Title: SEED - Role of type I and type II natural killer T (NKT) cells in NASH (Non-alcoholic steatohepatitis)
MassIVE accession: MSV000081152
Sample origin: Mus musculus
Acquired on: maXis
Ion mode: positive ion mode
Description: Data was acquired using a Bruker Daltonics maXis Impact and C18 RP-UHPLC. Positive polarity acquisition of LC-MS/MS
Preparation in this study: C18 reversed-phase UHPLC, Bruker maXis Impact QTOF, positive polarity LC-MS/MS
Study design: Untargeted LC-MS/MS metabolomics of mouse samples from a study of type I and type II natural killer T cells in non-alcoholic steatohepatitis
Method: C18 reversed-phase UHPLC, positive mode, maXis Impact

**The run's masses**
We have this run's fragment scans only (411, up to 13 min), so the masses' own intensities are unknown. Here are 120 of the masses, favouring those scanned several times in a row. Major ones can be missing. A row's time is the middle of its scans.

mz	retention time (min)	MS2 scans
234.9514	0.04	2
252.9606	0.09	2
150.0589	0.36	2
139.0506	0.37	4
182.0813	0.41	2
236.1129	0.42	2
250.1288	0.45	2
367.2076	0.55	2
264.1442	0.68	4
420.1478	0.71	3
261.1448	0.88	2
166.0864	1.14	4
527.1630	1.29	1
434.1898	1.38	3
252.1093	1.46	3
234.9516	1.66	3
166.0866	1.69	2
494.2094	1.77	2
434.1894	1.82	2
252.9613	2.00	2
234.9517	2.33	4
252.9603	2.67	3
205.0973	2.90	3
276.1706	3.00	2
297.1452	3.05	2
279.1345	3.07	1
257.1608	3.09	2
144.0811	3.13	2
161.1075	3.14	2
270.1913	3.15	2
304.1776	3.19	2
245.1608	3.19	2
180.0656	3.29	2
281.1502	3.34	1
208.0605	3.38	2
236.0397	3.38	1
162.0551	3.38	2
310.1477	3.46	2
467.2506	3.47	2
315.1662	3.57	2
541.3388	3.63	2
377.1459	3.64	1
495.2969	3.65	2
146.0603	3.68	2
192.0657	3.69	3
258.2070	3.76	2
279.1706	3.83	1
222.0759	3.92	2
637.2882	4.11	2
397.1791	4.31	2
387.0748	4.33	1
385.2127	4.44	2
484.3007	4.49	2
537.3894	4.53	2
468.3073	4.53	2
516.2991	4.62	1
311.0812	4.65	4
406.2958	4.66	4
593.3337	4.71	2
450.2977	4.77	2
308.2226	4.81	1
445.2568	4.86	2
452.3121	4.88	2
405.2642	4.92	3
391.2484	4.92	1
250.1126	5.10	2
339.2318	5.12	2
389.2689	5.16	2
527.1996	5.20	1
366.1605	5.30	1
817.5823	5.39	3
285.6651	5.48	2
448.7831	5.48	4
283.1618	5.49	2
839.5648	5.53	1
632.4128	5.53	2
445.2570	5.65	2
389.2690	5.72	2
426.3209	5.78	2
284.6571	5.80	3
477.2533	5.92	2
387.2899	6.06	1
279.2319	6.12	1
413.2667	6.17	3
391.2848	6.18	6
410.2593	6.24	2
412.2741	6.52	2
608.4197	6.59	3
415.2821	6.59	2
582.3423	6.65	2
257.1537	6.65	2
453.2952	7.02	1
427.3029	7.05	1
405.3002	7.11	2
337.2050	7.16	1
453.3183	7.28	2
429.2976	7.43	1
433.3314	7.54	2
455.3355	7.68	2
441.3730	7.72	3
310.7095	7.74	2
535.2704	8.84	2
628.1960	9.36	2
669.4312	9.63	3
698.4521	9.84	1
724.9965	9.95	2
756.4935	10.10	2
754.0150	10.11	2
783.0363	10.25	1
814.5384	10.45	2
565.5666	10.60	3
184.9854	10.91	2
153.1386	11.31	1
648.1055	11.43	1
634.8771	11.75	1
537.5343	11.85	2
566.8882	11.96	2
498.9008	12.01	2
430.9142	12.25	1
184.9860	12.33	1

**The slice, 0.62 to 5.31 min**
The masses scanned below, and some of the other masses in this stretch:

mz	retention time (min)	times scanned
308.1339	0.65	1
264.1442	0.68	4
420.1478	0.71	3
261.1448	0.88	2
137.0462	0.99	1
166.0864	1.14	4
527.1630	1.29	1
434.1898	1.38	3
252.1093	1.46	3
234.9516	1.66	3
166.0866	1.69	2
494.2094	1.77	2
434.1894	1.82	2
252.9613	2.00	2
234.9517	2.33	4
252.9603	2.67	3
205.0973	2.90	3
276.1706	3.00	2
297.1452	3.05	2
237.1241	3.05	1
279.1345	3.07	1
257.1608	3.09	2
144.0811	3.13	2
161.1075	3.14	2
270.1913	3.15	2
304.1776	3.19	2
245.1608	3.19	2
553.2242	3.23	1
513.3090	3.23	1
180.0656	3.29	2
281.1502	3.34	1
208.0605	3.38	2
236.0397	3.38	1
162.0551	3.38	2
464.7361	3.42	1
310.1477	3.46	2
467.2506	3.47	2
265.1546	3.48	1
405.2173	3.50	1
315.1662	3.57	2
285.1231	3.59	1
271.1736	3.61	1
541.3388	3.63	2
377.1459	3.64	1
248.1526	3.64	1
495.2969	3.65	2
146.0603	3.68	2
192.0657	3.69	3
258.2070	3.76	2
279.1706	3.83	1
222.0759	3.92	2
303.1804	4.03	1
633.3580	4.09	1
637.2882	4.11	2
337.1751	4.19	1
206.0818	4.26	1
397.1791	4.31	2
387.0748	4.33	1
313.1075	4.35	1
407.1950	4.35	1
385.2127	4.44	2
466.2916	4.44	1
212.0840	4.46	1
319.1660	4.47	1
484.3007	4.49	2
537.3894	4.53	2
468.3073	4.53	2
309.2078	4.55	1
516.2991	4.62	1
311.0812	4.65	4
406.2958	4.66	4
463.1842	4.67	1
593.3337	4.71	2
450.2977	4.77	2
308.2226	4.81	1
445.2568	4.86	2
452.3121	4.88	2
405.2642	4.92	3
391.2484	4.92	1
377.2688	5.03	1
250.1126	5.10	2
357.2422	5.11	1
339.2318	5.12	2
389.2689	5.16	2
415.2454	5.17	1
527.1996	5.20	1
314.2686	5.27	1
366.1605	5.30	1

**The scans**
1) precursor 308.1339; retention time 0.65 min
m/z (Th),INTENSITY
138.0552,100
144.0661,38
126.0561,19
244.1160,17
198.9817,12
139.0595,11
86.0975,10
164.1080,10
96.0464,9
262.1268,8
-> Likely formula C12H21NO8 ([M+H]+, ion C12H22NO8+). Estimated probability 0.90. Class: Organooxygen compounds. This scan alone may not settle the call.
Peak formulas, by exact mass:
- 164.1080: C10H14NO+
- 144.0661: C6H10NO3+
- 138.0552: C7H8NO2+
- 126.0561: C6H8NO2+
- 86.0975: C5H12N+
Structure candidates for C12H21NO8 [M+H]+, most likely first:
- COC1OC(CO)C(O)C(OC(C)C(=O)O)C1NC(C)=O 43%
- other 57%

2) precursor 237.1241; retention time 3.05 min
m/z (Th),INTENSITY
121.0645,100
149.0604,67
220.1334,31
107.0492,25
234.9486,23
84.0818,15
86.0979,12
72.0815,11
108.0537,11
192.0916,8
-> Tentative composition C12H17N2O3+. Estimated probability 0.85.
Peak formulas, by exact mass:
- 149.0604: C9H9O2+ (C3H8N2O lost)
- 121.0645: C8H9O+
- 107.0492: C7H7O+
- 84.0818: C5H10N+
- 72.0815: C4H10N+

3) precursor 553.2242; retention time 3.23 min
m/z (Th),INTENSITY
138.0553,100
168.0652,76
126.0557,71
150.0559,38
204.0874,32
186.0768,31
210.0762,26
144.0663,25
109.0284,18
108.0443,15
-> Likely formula C22H36N2O14 ([M+H]+, ion C22H37N2O14+). Estimated probability 0.78. Class: Organooxygen compounds.
Peak formulas, by exact mass:
- 210.0762: C10H12NO4+
- 204.0874: C8H14NO5+
- 186.0768: C8H12NO4+
- 168.0652: C8H10NO3+
- 150.0559: C8H8NO2+
- 144.0663: C6H10NO3+
- 138.0553: C7H8NO2+
- 126.0557: C6H8NO2+
- 109.0284: C6H5O2+
- 108.0443: C6H6NO+
Structure candidates for C22H36N2O14 [M+H]+, most likely first:
- COC(=O)C(C)OC1C(NC(C)=O)C(O)OC(COC(C)=O)C1OC1OC(CO)C(O)C(O)C1NC(C)=O (in silico) 15%
- other 85%

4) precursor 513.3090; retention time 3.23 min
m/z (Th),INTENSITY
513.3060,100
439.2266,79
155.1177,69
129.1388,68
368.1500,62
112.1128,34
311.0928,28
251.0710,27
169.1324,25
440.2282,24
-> Fragments with one fitting formula: 129.1388 C7H17N2+, 112.1128 C7H14N+.

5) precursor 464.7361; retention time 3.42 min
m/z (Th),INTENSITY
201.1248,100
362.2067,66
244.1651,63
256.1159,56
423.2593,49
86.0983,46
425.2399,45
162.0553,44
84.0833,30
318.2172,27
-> Not annotated.

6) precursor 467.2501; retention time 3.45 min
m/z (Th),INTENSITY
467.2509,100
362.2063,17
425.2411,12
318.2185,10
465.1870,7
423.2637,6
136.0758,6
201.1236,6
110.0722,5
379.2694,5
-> Mass differences fit C2H2O to 425.2411. Fragments with one fitting formula: 136.0758 C8H10NO+. Ranked ion formulas (unconfirmed): C22H35N4O7+ 0.35.

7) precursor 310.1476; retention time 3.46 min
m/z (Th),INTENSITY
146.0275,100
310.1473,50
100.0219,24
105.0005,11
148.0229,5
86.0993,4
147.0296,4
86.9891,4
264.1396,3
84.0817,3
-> Tentative composition C16H24NO3S+. This scan alone may not settle the call. Estimated probability 0.70.
Peak formulas, by exact mass:
- 310.1473: C16H24NO3S+ precursor
- 148.0229: C8H6NS+
- 146.0275: C5H8NO2S+
- 105.0005: C3H5O2S+
- 100.0219: C4H6NS+
Structure candidates for C16H23NO3S [M+H]+, most likely first:
- CCC(C)(C)c1ccc(OCC2NC(C(=O)O)CS2)cc1 21%
- Cc1ccc(C(C)(C)C)c(OCC2NC(C(=O)O)CS2)c1 4%
- other 75%

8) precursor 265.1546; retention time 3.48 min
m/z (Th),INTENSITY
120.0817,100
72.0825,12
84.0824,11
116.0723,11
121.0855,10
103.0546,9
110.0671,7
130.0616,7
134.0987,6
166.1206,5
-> [M+H]+ of C14H20N2O3; a weak lead is Phenylalanylvaline, CC(C)C(NC(=O)C(N)Cc1ccccc1)C(=O)O or something close to it. Estimated probability 0.52.
Peak formulas, by exact mass:
- 120.0817: C8H10N+
- 103.0546: C8H7+
Structure candidates for C14H20N2O3 [M+H]+, most likely first:
- Phenylalanylvaline, CC(C)C(NC(=O)C(N)Cc1ccccc1)C(=O)O 18%
- other 82%

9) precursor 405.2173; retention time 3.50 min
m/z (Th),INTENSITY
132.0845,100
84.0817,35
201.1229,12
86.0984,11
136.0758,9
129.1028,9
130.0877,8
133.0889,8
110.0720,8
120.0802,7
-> Fragments with one fitting formula: 136.0758 C8H10NO+, 129.1028 C6H13N2O+, 110.0720 C5H8N3+.

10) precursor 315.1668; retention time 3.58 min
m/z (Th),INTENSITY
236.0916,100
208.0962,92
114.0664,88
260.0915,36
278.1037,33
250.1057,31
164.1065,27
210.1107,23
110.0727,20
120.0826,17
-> Fragments with one fitting formula: 114.0664 C4H8N3O+.

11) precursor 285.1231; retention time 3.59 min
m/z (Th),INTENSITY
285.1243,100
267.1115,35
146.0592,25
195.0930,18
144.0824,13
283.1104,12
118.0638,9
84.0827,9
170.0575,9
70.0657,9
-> Tentative composition C16H17N2O3+. This scan alone may not settle the call.

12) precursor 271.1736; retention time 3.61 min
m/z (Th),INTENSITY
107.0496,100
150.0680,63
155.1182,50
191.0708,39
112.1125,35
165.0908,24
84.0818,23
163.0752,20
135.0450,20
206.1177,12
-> Fragments with one fitting formula: 112.1125 C7H14N+.

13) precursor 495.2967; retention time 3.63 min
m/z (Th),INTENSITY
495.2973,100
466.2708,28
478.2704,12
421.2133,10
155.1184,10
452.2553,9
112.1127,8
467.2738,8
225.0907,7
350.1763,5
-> Likely formula C28H38N4O4 ([M+H]+, ion C28H39N4O4+). Estimated probability 0.77. Class: Macrolactams.
Peak formulas, by exact mass:
- 495.2973: C28H39N4O4+ precursor
- 478.2704: C28H36N3O4+ (NH3 lost)
- 466.2708: C27H36N3O4+ (CH3N lost)
- 452.2553: C26H34N3O4+ (C2H5N lost)
- 421.2133: C25H29N2O4+ (C3H10N2 lost)
- 350.1763: C22H24NO3+
- 155.1184: C8H15N2O+
- 112.1127: C7H14N+
Structure candidates for C28H38N4O4 [M+H]+, most likely first:
- O=C1CC2NCCCNCCCCN(CCCN1)C(=O)CCc1ccc(O)c(c1)Oc1ccc2cc1 (in silico) 17%
- other 83%

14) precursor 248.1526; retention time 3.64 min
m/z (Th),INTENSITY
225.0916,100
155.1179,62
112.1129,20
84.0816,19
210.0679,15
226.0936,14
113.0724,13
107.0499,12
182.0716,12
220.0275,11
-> Fragments with one fitting formula: 155.1179 C8H15N2O+, 112.1129 C7H14N+.

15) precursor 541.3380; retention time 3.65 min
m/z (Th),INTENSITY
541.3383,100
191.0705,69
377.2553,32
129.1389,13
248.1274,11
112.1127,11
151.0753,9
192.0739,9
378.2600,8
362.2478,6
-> Likely formula C30H44N4O5 ([M+H]+, ion C30H45N4O5+). Estimated probability 0.86.
Peak formulas, by exact mass:
- 541.3383: C30H45N4O5+ precursor
- 377.2553: C20H33N4O3+
- 248.1274: C12H16N4O2+•
- 191.0705: C11H11O3+
- 151.0753: C9H11O2+
- 129.1389: C7H17N2+
- 112.1127: C7H14N+

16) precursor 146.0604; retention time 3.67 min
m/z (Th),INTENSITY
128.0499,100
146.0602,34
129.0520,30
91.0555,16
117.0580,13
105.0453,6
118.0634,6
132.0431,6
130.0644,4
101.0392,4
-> Tentative composition C9H8NO+. May be an in-source fragment. Estimated probability 0.89.
Peak formulas, by exact mass:
- 146.0602: C9H8NO+ precursor
- 128.0499: C9H6N+ (H2O lost)
- 117.0580: C8H7N+•

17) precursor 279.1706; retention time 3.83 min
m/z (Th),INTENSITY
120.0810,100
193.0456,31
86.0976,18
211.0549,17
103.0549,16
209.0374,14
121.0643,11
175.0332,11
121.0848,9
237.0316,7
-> Likely formula C15H22N2O3 ([M+H]+, ion C15H23N2O3+). Estimated probability 0.99. Class: Carboxylic acids and derivatives.
Peak formulas, by exact mass:
- 121.0643: C8H9O+
- 120.0810: C8H10N+
- 103.0549: C8H7+
- 86.0976: C5H12N+
Structure candidates for C15H22N2O3 [M+H]+, most likely first:
- H-Phe-Leu-OH, CC(C)CC(NC(=O)C(N)Cc1ccccc1)C(=O)O 13%
- Phenylalanylisoleucine, CCC(C)C(NC(=O)C(N)Cc1ccccc1)C(=O)O 3%
- other 84%

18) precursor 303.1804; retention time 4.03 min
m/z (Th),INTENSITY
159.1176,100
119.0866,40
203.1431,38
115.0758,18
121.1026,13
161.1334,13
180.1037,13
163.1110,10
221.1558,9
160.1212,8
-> Tentative composition C15H27O6+. Estimated probability 0.75.
Peak formulas, by exact mass:
- 203.1431: C14H19O+
- 161.1334: C12H17+
- 159.1176: C12H15+
- 119.0866: C9H11+
- 115.0758: C6H11O2+

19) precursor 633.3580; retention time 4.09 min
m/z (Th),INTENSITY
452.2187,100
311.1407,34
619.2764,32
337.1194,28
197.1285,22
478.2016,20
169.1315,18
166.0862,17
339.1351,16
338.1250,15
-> Unassigned.

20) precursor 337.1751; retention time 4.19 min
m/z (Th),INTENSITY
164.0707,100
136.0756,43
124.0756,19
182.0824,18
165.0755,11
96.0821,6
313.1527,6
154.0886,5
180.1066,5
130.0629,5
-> Tentative composition C17H25N2O5+. Estimated probability 0.54.
Peak formulas, by exact mass:
- 182.0824: C9H12NO3+
- 164.0707: C9H10NO2+
- 136.0756: C8H10NO+
- 124.0756: C7H10NO+

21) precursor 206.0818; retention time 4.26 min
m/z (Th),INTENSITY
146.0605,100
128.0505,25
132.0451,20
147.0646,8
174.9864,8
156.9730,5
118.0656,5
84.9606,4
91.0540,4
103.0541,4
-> [M+H]+ of C11H11NO3; best candidate, uncertain: Methyl oxindole-3-acetate, COC(=O)CC1C(=O)Nc2ccccc21. Estimated probability 0.69. Class: Indoles and derivatives.
Peak formulas, by exact mass:
- 146.0605: C9H8NO+ (C2H4O2 lost)
- 132.0451: C8H6NO+ (C3H6O2 lost)
- 128.0505: C9H6N+ (C2H6O3 lost)
- 118.0656: C8H8N+ (C3H4O3 lost)
- 91.0540: C7H7+
Structure candidates for C11H11NO3 [M+H]+, most likely first:
- Methyl oxindole-3-acetate, COC(=O)CC1C(=O)Nc2ccccc21 69%
- 2-(4-oxo-2,3-dihydro-1H-quinolin-2-yl)acetic acid, O=C(O)CC1CC(=O)c2ccccc2N1 4%
- other 27%

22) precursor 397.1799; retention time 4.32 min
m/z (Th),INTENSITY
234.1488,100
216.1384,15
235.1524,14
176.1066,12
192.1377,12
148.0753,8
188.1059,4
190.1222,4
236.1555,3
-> Tentative composition C19H29N2O5S+. Estimated probability 0.81. Class: Carboxylic acids and derivatives.
Peak formulas, by exact mass:
- 234.1488: C14H20NO2+
- 216.1384: C14H18NO+
- 176.1066: C11H14NO+
- 148.0753: C9H10NO+

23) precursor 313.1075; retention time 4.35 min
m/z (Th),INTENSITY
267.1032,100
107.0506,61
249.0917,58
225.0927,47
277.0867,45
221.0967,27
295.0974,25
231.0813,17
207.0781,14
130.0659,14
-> Likely formula C18H16O5 ([M+H]+, ion C18H17O5+). This scan alone may not settle the call. Estimated probability 0.84.
Peak formulas, by exact mass:
- 295.0974: C18H15O4+ (H2O lost)
- 277.0867: C18H13O3+ (2 H2O lost)
- 267.1032: C17H15O3+ (CH2O2 lost)
- 249.0917: C17H13O2+ (CH2O2 + H2O lost)
- 231.0813: C17H11O+
- 221.0967: C16H13O+ (C2H4O4 lost)

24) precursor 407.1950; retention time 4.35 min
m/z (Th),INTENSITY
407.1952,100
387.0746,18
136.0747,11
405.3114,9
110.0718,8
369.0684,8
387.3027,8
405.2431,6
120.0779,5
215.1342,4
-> The ion is C22H28N2NaO4+. This ion alone may not settle the call.

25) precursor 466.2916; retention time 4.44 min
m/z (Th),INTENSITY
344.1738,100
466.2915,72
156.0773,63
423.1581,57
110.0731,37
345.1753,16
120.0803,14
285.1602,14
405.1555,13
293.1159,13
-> Fragments with one fitting formula: 156.0773 C6H10N3O2+.

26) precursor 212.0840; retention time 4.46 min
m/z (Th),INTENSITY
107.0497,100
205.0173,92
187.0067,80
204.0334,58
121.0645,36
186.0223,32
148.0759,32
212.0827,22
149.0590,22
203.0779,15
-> Fragments with one fitting formula: 107.0497 C7H7O+.

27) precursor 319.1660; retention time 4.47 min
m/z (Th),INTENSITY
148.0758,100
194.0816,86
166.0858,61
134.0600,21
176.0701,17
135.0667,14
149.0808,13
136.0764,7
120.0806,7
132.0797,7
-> Likely formula C17H22N2O4 ([M+H]+, ion C17H23N2O4+). Estimated probability 0.88.
Peak formulas, by exact mass:
- 194.0816: C10H12NO3+
- 176.0701: C10H10NO2+
- 166.0858: C9H12NO2+
- 148.0758: C9H10NO+
- 136.0764: C8H10NO+
- 134.0600: C8H8NO+
- 120.0806: C8H10N+

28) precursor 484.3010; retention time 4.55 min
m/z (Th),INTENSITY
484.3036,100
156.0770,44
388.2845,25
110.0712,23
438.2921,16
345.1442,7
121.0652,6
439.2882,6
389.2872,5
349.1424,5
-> Fragments with one fitting formula: 156.0770 C6H10N3O2+, 121.0652 C8H9O+, 110.0712 C5H8N3+.

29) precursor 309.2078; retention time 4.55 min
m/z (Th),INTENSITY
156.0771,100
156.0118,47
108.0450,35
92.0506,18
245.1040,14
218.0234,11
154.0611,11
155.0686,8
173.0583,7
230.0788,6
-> Fragments with one fitting formula: 108.0450 C6H6NO+.

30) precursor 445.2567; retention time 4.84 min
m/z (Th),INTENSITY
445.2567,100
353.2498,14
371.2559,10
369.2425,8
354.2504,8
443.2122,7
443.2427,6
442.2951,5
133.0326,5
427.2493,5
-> Tentative composition C24H38NaO6+.

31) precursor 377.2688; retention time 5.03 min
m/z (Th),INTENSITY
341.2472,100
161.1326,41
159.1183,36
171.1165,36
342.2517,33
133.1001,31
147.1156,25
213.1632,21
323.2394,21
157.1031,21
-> Mass differences fit 2 H2O to 341.2472. Fragments with one fitting formula: 161.1326 C12H17+.

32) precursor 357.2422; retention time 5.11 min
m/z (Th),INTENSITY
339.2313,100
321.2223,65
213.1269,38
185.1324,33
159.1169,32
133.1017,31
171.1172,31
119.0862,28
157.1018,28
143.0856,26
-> The ion is C23H33O3+. Estimated probability 0.99. Class: Steroids and steroid derivatives.
Peak formulas, by exact mass:
- 321.2223: C23H29O+ (2 H2O lost)
- 185.1324: C14H17+
- 171.1172: C13H15+
- 159.1169: C12H15+
- 157.1018: C12H13+
- 143.0856: C11H11+
- 133.1017: C10H13+
- 119.0862: C9H11+

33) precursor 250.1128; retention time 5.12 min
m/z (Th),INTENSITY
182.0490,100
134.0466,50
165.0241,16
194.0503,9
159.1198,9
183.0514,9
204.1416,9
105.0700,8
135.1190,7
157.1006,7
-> Fragments with one fitting formula: 134.0466 C5H4N5+.

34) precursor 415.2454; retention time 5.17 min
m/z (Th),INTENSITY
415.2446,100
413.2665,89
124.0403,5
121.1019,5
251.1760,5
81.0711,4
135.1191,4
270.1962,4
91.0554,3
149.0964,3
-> Tentative composition C23H36NaO5+. This scan alone may not settle the call.

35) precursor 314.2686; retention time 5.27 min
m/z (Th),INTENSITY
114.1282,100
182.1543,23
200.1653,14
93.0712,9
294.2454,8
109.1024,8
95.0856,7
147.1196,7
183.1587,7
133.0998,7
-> Tentative composition C18H36NO3+. This scan alone may not settle the call. Estimated probability 0.76.
Peak formulas, by exact mass:
- 200.1653: C11H22NO2+
- 182.1543: C11H20NO+
- 114.1282: C7H16N+
- 109.1024: C8H13+
- 95.0856: C7H11+

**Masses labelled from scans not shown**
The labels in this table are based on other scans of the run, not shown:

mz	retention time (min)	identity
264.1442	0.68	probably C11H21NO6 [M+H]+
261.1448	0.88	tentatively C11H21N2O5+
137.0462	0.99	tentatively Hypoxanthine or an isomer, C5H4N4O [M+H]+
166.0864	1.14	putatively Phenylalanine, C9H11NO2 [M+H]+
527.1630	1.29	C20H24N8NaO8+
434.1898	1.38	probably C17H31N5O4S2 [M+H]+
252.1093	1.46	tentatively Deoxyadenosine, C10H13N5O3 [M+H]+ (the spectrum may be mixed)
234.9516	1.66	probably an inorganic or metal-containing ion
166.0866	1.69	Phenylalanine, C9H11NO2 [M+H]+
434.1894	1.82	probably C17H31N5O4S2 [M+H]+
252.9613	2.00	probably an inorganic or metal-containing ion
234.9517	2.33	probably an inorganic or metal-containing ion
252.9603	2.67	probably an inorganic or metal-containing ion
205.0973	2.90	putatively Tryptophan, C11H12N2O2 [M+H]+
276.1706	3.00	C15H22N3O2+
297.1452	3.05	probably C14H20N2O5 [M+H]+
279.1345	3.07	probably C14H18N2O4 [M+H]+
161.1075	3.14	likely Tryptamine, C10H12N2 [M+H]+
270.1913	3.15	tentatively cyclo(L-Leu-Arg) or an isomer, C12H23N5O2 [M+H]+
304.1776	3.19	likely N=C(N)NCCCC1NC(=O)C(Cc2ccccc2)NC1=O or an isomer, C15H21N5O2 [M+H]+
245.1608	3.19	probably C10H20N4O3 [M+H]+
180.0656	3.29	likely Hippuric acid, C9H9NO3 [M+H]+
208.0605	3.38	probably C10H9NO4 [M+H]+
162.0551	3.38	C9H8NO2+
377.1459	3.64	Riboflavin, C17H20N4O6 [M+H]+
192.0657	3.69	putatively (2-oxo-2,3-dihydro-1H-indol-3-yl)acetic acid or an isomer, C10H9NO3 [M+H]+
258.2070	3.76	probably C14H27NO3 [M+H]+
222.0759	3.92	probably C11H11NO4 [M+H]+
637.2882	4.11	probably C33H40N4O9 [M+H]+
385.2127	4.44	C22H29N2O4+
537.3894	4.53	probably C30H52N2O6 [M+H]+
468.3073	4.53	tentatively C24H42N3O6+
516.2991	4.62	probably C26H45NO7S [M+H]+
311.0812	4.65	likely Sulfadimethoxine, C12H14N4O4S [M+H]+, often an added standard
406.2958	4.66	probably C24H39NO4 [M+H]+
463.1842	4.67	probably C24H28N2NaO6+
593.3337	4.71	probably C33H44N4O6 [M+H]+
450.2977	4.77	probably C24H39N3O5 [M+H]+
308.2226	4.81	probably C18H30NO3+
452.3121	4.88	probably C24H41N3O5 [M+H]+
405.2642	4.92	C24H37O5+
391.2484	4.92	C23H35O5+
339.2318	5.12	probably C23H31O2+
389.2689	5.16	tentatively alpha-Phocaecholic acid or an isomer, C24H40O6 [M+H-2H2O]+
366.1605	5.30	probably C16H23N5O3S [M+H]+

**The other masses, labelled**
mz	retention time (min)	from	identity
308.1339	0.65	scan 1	probably C12H21NO8 [M+H]+
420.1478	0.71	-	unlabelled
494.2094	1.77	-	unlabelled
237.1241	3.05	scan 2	tentatively C12H17N2O3+
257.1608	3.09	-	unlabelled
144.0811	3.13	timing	probably [M+H-NH3]+ of the molecule that gives 161.1075 (likely Tryptamine)
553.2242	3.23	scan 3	probably C22H36N2O14 [M+H]+
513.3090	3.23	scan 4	unlabelled
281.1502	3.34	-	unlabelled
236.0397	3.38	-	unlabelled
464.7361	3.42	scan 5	unlabelled
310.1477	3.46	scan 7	tentatively C16H24NO3S+
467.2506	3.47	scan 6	unlabelled
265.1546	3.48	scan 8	tentatively Phenylalanylvaline or an isomer, C14H20N2O3 [M+H]+
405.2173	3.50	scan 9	unlabelled
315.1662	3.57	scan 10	unlabelled
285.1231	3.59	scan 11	tentatively C16H17N2O3+
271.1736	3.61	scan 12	unlabelled
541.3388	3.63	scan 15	probably C30H44N4O5 [M+H]+
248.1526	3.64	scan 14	unlabelled
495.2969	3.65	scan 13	probably C28H38N4O4 [M+H]+
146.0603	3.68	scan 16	tentatively C9H8NO+
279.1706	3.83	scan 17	probably C15H22N2O3 [M+H]+
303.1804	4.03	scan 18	tentatively C15H27O6+
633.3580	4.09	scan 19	unlabelled
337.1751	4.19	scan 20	tentatively C17H25N2O5+
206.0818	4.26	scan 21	tentatively Methyl oxindole-3-acetate, C11H11NO3 [M+H]+
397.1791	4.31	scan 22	tentatively C19H29N2O5S+
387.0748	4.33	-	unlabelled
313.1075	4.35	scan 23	probably C18H16O5 [M+H]+
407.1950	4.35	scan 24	probably C22H28N2NaO4+
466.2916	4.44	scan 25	unlabelled
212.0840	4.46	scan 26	unlabelled
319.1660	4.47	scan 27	probably C17H22N2O4 [M+H]+
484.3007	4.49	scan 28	unlabelled
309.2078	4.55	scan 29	unlabelled
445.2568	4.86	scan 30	tentatively C24H38NaO6+
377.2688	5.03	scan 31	unlabelled
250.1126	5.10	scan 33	unlabelled
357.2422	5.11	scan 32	C23H33O3+
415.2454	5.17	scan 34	tentatively C23H36NaO5+
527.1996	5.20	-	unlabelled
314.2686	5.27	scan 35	tentatively C18H36NO3+

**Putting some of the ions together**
- At 3.14 min, 2 masses probably come from one molecule, likely Tryptamine (C10H12N2): 161.1075 [M+H]+ and 144.0811 [M+H-NH3]+.